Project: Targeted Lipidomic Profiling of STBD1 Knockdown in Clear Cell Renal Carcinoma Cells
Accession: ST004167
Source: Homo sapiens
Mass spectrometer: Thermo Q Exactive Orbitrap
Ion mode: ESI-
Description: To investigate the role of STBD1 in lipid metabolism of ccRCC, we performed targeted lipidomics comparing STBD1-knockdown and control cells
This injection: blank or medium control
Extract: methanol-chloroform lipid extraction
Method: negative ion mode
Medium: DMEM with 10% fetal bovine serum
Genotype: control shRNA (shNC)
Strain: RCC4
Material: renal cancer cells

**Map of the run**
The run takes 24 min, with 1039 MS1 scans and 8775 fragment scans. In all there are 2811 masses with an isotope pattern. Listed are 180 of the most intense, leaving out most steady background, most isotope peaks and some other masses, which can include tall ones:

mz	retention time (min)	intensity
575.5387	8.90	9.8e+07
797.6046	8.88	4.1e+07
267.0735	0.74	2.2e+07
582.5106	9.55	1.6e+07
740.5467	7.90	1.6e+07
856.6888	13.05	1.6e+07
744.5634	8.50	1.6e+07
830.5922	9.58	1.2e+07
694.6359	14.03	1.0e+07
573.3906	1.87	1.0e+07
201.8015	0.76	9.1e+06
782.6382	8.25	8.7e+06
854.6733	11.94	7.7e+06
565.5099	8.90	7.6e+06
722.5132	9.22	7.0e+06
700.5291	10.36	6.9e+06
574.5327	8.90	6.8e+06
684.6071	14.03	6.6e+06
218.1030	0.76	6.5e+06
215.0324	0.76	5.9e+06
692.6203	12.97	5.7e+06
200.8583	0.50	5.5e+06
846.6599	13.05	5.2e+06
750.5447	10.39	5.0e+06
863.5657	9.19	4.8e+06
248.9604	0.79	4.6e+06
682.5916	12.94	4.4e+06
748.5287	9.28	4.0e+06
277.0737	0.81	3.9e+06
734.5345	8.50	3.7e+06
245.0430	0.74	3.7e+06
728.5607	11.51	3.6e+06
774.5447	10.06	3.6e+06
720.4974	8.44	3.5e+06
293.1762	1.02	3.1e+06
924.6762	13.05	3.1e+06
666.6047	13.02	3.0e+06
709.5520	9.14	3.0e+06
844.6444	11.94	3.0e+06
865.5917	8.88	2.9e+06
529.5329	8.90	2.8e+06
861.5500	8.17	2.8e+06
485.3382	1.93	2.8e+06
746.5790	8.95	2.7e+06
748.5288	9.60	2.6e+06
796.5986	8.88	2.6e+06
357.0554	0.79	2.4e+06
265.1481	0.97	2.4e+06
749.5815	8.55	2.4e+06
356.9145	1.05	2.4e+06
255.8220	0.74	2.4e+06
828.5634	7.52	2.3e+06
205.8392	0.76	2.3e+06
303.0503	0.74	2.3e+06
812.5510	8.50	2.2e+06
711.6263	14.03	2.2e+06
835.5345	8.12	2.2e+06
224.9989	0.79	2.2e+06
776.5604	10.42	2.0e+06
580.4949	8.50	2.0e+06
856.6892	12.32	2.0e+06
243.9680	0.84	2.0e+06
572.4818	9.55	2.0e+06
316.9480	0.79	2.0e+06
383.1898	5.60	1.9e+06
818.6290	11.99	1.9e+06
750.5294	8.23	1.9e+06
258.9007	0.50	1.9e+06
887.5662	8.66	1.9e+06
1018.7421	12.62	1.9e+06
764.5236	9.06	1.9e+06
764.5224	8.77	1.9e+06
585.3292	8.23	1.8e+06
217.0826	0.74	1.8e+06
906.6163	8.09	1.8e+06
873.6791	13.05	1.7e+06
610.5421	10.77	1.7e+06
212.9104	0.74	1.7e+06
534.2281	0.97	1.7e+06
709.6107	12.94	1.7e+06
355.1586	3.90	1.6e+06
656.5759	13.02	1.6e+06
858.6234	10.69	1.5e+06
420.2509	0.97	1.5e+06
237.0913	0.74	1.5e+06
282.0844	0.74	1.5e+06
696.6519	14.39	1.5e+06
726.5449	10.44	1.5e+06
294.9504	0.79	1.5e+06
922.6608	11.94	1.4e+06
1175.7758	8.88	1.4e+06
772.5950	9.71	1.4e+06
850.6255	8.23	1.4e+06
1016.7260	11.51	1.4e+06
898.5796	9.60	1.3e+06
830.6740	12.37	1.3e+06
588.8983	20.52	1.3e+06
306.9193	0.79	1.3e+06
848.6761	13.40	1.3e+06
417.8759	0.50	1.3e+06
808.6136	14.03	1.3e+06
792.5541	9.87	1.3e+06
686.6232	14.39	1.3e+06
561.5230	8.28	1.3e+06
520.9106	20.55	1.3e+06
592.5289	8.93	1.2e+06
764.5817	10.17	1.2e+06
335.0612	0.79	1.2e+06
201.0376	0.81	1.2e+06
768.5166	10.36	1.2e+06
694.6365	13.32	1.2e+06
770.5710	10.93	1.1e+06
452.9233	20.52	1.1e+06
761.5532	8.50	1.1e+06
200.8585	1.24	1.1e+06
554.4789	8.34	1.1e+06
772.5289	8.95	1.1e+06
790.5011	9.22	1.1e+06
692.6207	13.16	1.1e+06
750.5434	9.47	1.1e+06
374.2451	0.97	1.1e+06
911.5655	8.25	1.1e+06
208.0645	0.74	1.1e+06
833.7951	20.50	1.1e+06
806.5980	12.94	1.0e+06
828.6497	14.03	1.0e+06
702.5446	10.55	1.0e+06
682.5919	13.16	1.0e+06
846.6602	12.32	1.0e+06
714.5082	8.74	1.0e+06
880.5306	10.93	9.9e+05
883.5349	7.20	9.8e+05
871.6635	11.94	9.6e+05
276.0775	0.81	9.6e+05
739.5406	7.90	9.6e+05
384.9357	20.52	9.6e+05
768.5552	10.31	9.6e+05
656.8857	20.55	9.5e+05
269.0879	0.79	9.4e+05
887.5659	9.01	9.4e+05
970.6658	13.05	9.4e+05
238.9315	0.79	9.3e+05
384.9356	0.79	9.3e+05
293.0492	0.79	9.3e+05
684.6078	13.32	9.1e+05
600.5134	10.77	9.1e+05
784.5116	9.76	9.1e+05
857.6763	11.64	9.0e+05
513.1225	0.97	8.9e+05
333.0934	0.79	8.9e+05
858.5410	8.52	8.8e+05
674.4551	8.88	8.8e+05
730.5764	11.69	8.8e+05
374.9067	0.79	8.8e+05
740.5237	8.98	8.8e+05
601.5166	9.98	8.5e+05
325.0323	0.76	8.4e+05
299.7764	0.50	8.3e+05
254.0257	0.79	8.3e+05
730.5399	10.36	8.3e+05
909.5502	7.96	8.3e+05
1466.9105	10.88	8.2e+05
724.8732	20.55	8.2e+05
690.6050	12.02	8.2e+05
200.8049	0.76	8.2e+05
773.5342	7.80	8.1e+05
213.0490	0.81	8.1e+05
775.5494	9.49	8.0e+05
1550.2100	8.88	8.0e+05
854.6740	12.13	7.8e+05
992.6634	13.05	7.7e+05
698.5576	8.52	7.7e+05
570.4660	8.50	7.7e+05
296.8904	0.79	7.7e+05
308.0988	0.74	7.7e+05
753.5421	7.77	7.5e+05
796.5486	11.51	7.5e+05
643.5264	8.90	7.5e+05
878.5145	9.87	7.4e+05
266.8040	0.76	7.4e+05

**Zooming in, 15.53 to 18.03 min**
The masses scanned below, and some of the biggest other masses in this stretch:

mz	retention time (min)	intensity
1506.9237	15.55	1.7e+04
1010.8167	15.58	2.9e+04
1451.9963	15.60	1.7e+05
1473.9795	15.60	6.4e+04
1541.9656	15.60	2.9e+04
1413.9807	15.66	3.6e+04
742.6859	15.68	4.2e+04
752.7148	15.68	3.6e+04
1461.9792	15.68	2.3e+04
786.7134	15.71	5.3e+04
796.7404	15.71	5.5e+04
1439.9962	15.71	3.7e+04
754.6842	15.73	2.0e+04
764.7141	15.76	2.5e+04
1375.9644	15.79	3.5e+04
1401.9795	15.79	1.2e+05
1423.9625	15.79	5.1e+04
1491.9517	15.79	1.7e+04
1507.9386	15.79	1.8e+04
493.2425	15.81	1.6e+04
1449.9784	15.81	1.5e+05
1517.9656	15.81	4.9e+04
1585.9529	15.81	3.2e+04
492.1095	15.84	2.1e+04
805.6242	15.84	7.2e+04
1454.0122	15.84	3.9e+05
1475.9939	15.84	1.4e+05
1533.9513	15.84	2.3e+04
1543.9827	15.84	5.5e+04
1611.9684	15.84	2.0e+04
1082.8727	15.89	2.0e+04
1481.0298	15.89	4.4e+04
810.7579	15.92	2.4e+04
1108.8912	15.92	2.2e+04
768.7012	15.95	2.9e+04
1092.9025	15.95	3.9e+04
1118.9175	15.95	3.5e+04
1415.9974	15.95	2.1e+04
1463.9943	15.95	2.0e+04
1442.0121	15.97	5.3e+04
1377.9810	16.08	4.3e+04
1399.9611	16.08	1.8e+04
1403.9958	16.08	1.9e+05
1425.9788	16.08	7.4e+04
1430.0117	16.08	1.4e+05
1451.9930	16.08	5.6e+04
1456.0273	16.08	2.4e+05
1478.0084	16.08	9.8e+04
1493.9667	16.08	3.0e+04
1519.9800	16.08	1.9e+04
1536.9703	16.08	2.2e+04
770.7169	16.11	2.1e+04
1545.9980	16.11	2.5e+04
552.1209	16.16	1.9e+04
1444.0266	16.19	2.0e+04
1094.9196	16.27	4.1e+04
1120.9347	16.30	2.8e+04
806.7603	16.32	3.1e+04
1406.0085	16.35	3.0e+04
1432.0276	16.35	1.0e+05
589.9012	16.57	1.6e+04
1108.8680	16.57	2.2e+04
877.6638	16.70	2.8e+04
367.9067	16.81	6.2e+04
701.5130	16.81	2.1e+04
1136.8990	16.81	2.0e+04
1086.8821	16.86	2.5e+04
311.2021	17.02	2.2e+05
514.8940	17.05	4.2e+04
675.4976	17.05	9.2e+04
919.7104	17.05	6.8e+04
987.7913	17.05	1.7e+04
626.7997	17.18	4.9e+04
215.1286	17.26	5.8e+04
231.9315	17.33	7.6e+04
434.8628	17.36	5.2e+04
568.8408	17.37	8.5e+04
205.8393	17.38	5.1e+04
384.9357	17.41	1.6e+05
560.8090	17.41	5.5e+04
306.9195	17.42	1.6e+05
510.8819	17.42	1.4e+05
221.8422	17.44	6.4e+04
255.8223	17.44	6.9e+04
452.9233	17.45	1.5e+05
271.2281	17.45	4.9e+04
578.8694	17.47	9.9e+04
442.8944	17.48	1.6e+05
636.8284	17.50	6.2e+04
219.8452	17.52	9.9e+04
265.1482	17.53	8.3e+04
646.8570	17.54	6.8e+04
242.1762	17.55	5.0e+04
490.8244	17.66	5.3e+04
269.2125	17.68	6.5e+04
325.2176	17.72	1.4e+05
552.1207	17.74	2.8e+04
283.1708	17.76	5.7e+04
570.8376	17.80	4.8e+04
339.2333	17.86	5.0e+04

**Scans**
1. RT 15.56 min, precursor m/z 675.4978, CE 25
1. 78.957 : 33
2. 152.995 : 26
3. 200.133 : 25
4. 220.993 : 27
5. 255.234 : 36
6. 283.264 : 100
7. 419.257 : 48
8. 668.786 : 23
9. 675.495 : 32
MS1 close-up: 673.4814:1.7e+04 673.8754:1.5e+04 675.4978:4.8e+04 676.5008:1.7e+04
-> Lipid: PA 16:0_18:0 (C37H73O8P, [M-H]-). Branching and the place of the chain on the backbone are not determined.
Peak formulas, by exact mass: 255.234 = C16H31O2- | 283.264 = C18H35O2- | 419.257 = C21H40O6P- | 675.495 = precursor

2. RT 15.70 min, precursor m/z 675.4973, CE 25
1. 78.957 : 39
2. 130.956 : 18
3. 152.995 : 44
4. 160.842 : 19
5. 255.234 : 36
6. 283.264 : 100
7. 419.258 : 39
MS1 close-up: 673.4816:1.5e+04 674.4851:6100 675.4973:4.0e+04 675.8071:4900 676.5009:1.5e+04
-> The fragments point to phosphatidic acid: PA 16:0_18:0, C37H73O8P, [M-H]-. The spectrum gives chain length, not branching or attachment site.
Peak formulas, by exact mass: 152.995 = C3H6O5P- | 255.234 = C16H31O2- | 283.264 = C18H35O2- | 419.258 = C21H40O6P-

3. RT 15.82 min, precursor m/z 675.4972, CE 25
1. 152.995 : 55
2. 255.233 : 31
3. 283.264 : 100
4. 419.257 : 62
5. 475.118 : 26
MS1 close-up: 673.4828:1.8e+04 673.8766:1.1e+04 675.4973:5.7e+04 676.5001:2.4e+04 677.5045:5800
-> phosphatidic acid; PA 16:0_18:0; C37H73O8P; [M-H]-.
Peak formulas, by exact mass: 152.995 = C3H6O5P- | 255.233 = C16H31O2- | 283.264 = C18H35O2- | 419.257 = C21H40O6P-

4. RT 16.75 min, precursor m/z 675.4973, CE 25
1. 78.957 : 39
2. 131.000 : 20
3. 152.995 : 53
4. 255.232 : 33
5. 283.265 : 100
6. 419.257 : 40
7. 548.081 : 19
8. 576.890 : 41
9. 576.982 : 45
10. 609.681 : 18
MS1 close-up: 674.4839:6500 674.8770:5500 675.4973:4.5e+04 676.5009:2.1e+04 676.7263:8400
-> [M-H]- of PA 16:0_18:0, C37H73O8P (rule-based lipid annotation).
Peak formulas, by exact mass: 255.232 = C16H31O2- | 283.265 = C18H35O2- | 419.257 = C21H40O6P-

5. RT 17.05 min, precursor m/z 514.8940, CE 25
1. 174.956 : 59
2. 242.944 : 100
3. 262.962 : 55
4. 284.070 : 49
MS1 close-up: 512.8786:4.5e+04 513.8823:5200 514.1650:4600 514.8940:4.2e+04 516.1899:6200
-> Reads as inorganic or metal-containing ion.

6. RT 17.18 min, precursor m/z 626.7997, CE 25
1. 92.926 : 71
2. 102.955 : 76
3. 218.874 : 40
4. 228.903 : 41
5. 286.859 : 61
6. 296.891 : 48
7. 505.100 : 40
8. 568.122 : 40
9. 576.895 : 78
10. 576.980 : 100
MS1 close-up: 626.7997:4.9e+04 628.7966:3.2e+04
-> Reads as inorganic or metal-containing ion.

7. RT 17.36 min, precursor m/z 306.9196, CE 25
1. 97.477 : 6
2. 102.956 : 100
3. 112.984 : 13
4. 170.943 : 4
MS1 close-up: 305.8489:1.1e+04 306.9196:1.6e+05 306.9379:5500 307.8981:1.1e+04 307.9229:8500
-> Reads as inorganic or metal-containing ion.

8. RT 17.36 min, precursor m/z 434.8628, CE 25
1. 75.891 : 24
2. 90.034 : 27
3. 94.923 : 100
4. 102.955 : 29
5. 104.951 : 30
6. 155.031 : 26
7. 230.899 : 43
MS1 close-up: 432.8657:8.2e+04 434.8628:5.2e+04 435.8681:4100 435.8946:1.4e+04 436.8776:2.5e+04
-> Reads as inorganic or metal-containing ion.

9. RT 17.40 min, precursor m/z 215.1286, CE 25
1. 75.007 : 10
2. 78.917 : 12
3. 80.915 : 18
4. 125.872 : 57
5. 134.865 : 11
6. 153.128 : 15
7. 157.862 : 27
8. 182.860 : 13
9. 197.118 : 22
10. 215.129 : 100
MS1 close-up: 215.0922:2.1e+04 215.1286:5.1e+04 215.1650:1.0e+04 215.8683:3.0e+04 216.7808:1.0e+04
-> Ion formula probably C11H19O4-. This spectrum alone may not be enough to confirm it.

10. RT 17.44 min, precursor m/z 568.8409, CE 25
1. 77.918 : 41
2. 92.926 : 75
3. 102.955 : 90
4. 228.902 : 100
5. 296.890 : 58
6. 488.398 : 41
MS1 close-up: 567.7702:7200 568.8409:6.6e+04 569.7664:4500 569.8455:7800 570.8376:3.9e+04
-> Reads as inorganic or metal-containing ion.

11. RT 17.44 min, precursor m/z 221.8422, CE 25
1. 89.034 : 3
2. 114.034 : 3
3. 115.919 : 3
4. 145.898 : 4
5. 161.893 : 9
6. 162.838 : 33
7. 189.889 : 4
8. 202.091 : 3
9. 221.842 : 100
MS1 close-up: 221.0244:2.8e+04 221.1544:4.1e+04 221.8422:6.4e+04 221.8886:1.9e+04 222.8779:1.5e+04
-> Reads as inorganic or metal-containing ion.

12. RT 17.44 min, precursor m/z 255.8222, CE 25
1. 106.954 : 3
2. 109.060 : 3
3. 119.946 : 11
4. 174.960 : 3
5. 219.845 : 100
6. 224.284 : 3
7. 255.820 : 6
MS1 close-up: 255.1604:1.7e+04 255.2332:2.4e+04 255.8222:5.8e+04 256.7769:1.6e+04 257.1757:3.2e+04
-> Reads as inorganic or metal-containing ion.

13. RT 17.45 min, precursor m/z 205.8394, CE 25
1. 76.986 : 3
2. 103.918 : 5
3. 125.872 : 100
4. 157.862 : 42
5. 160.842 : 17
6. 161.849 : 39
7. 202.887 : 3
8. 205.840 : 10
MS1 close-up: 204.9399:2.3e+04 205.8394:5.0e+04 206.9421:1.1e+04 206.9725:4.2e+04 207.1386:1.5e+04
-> Reads as inorganic or metal-containing ion.

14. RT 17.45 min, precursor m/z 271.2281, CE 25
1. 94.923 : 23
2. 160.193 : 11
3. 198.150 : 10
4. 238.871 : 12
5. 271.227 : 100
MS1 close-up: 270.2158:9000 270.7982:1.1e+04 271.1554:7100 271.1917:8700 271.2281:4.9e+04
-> Ion formula probably C16H31O3-.

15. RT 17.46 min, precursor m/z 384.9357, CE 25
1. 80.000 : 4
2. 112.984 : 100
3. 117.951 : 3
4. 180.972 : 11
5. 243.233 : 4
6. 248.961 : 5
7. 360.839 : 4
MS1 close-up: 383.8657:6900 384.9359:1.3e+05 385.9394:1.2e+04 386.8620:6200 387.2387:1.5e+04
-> Probably not a sample metabolite as such: salt cluster ion, C6O6F9Na2-.

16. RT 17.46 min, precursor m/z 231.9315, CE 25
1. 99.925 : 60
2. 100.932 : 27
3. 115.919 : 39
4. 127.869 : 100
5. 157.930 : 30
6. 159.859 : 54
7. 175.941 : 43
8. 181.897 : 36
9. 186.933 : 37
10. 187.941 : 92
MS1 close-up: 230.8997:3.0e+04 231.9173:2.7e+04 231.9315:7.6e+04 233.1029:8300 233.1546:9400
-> Reads as inorganic or metal-containing ion.

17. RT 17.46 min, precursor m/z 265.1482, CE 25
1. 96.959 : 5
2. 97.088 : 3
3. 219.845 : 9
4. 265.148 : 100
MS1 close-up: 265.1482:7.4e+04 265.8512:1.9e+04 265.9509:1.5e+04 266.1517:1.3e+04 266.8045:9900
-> Reads as inorganic or metal-containing ion. A better scan would help confirm this.

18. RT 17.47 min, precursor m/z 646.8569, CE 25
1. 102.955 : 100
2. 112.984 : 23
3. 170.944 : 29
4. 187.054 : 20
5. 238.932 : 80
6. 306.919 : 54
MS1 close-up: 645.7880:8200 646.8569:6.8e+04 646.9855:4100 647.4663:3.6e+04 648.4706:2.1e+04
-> Reads as inorganic or metal-containing ion.

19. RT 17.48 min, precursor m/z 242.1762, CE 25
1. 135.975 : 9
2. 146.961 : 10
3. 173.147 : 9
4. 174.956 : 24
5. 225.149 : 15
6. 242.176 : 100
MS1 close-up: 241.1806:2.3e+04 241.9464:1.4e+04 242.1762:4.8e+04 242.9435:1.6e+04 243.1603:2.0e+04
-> Ion formula probably C13H24NO3-. A better scan would help confirm this.

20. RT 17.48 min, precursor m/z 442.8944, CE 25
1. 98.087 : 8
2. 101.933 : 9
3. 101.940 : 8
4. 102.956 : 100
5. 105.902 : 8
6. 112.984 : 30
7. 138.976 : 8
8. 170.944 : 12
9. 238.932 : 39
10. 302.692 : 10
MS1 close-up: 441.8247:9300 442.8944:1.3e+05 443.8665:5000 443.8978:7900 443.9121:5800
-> Reads as inorganic or metal-containing ion.

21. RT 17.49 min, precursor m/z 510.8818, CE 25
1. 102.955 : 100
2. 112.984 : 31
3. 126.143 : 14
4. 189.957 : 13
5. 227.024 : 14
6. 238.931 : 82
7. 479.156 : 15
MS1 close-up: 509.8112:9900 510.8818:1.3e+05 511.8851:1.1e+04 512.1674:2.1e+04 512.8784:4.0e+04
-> Reads as inorganic or metal-containing ion.

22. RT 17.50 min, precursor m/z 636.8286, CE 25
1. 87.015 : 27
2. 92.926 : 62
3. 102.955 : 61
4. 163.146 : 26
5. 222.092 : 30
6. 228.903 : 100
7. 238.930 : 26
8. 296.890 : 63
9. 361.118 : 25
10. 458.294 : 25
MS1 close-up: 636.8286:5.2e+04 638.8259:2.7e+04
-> Reads as inorganic or metal-containing ion.

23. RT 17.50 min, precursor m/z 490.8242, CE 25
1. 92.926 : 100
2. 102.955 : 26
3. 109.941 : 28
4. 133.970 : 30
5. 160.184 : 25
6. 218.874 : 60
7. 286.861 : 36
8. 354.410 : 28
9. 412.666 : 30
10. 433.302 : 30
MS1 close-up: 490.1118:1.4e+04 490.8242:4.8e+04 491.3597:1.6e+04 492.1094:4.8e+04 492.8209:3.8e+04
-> Reads as inorganic or metal-containing ion.

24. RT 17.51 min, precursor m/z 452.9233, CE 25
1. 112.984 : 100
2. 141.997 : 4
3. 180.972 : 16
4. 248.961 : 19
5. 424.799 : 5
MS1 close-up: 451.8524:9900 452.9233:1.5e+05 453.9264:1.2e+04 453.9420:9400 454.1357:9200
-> Reads as inorganic or metal-containing ion.

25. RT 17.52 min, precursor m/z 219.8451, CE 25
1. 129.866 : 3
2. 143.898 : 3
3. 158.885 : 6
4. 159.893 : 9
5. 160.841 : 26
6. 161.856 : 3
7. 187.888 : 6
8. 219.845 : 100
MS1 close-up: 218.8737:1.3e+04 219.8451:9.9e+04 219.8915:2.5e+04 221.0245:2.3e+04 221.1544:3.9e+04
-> Reads as inorganic or metal-containing ion.

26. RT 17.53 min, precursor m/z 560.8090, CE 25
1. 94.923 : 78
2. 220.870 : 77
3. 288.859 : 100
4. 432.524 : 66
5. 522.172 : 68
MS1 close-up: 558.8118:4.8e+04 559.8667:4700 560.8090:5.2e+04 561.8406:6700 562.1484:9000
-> Reads as inorganic or metal-containing ion.

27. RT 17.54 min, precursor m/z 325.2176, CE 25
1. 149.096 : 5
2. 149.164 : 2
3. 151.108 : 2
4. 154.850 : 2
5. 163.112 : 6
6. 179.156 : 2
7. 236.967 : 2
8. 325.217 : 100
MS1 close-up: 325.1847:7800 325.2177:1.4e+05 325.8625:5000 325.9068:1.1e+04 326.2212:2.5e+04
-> Ion formula C22H29O2-; adduct and structure open. A better scan would help confirm this.

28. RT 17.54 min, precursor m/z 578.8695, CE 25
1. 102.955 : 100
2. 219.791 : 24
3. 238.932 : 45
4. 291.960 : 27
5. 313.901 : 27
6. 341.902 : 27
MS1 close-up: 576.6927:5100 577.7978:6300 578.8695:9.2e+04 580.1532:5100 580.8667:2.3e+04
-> Reads as inorganic or metal-containing ion.

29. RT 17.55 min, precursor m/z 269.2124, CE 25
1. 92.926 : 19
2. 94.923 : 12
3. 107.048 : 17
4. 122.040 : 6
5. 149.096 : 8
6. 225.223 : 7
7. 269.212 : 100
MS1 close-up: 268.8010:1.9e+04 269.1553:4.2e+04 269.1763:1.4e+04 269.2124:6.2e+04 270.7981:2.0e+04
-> Ion formula probably C16H29O3-. This spectrum alone may not be enough to confirm it. The spectrum may be mixed.

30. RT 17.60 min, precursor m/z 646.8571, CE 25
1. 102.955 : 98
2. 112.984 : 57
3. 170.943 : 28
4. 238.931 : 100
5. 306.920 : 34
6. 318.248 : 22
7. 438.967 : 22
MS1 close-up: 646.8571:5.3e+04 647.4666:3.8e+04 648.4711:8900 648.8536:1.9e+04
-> Reads as inorganic or metal-containing ion.

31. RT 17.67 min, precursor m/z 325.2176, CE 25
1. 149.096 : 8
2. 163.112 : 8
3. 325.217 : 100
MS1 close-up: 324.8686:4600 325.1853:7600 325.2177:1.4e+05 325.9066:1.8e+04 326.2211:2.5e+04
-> Ion C22H29O2-, likely [M-H]- of C22H30O2; structure open.
Peak formulas, by exact mass: 149.096 = C10H13O- | 163.112 = C11H15O- | 325.217 = precursor
Chance of each structure for C22H30O2 [M-H]-: Cc1cc(Cc2cc(C)cc(C(C)(C)C)c2O)c(O)c(C(C)C)c1, p=0.19 | Cc1cc(Cc2cccc(C(C)(C)C)c2O)c(O)c(C(C)(C)C)c1, p=0.05 | Cc1cc(Cc2cc(C(C)(C)C)ccc2O)c(O)c(C(C)(C)C)c1, p=0.04 | Cc1cc(O)c(C(C)C)cc1Cc1cc(C(C)(C)C)c(O)cc1C, p=0.03 | Cc1cc(C(C)(C)C)cc(Cc2cc(C(C)(C)C)ccc2O)c1O (in silico), p=0.03 | other, p=0.66

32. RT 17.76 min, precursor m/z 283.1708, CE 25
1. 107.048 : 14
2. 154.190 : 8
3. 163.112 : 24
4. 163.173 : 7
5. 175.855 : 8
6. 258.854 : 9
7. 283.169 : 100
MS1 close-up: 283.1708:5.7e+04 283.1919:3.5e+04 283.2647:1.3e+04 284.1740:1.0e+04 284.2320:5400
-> Ion formula probably C19H23O2-. The spectrum may be mixed.

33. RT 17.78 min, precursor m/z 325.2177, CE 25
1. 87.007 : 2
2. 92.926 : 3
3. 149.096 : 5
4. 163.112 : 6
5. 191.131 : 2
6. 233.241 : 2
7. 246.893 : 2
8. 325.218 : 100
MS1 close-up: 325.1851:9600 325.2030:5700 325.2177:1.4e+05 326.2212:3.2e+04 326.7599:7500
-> Ion formula C22H29O2-; adduct and structure open. A better scan would help confirm this.

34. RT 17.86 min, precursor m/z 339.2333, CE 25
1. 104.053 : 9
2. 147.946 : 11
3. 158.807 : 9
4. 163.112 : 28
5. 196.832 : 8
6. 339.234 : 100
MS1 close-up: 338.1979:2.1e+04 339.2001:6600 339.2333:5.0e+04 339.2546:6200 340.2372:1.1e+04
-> Ion formula probably C23H31O2-.

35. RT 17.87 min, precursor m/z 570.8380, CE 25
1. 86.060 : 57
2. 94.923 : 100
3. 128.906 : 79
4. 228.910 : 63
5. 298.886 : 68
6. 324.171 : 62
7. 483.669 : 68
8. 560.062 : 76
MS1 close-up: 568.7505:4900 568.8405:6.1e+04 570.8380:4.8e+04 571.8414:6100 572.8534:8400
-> Reads as inorganic or metal-containing ion.

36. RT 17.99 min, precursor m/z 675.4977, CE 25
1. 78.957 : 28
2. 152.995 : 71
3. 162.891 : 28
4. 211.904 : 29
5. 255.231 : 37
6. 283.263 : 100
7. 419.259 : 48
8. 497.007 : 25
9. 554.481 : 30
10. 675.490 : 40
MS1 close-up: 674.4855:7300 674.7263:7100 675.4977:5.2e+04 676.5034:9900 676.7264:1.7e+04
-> Level 3: PA 16:0_18:0 | C37H73O8P | [M-H]-.
Peak formulas, by exact mass: 152.995 = C3H6O5P- | 283.263 = C18H35O2- | 675.490 = precursor

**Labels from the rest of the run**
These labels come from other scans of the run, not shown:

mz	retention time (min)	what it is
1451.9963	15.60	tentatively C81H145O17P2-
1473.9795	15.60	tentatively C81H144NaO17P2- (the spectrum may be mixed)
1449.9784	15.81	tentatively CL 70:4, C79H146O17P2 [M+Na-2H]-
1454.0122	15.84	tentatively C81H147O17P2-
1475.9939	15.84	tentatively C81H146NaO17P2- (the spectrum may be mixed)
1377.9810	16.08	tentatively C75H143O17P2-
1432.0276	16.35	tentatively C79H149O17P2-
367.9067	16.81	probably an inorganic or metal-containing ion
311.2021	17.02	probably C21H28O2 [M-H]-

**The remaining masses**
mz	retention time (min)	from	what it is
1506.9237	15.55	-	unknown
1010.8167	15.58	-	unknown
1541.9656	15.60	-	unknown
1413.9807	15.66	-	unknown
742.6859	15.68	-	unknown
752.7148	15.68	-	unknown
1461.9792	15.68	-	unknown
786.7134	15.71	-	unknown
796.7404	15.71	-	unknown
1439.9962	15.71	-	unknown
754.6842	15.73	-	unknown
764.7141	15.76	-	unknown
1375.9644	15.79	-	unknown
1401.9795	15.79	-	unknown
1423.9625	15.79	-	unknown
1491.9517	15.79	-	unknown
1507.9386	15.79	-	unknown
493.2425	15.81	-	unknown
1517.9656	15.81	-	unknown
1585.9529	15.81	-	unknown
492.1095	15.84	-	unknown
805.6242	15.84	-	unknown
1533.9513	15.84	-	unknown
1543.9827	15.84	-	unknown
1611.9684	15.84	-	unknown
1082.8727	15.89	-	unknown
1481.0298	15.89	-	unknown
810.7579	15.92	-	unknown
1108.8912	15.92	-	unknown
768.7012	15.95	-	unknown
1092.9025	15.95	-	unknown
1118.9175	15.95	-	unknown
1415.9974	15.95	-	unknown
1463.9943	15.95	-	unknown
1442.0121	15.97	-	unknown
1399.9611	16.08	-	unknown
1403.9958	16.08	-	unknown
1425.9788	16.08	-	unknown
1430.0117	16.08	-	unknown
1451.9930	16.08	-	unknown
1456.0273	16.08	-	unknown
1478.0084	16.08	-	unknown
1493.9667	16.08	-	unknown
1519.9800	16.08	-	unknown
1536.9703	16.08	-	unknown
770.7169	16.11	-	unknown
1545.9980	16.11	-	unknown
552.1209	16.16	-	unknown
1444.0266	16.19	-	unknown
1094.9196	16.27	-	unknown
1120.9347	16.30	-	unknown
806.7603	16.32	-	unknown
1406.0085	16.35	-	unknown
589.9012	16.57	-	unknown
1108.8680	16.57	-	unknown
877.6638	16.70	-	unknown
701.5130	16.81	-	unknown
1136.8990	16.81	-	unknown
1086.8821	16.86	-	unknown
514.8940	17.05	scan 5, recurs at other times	probably an inorganic or metal-containing ion (perhaps background, or a peak's tail)
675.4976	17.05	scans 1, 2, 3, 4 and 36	PA 16:0_18:0, C37H73O8P [M-H]-
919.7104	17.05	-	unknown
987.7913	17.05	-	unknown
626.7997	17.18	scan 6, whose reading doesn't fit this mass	unknown
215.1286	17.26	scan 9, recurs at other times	tentatively C11H19O4- (perhaps background, or a peak's tail)
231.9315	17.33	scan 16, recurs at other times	probably an inorganic or metal-containing ion (perhaps background, or a peak's tail)
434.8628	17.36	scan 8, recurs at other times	probably an inorganic or metal-containing ion (perhaps background, or a peak's tail)
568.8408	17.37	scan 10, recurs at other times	probably an inorganic or metal-containing ion (perhaps background, or a peak's tail)
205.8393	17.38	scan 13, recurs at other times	probably an inorganic or metal-containing ion (perhaps background, or a peak's tail)
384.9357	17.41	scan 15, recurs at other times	probably a salt cluster ion (perhaps background, or a peak's tail)
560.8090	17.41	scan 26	probably an inorganic or metal-containing ion
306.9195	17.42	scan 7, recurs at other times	probably an inorganic or metal-containing ion (perhaps background, or a peak's tail)
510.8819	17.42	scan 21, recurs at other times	probably an inorganic or metal-containing ion (perhaps background, or a peak's tail)
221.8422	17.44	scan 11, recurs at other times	probably an inorganic or metal-containing ion (perhaps background, or a peak's tail)
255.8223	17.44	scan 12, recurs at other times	probably an inorganic or metal-containing ion (perhaps background, or a peak's tail)
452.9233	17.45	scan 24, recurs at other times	probably an inorganic or metal-containing ion (perhaps background, or a peak's tail)
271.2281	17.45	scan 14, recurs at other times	tentatively C16H31O3- (perhaps background, or a peak's tail)
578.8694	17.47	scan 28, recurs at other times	probably an inorganic or metal-containing ion (perhaps background, or a peak's tail)
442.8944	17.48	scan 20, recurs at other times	probably an inorganic or metal-containing ion (perhaps background, or a peak's tail)
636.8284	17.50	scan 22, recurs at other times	probably an inorganic or metal-containing ion (perhaps background, or a peak's tail)
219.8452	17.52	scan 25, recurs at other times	probably an inorganic or metal-containing ion (perhaps background, or a peak's tail)
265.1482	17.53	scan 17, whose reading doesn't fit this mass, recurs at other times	unknown (perhaps background, or a peak's tail)
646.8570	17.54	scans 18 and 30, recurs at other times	probably an inorganic or metal-containing ion (perhaps background, or a peak's tail)
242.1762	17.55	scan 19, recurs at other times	tentatively C13H24NO3- (perhaps background, or a peak's tail)
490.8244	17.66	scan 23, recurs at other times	probably an inorganic or metal-containing ion (perhaps background, or a peak's tail)
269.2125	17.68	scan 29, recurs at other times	tentatively C16H29O3- (the spectrum may be mixed) (perhaps background, or a peak's tail)
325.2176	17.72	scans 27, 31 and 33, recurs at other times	probably C22H30O2 [M-H]- (perhaps background, or a peak's tail)
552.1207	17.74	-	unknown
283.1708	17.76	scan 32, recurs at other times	tentatively C19H23O2- (the spectrum may be mixed) (perhaps background, or a peak's tail)
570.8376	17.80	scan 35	probably an inorganic or metal-containing ion
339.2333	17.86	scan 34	tentatively C23H31O2-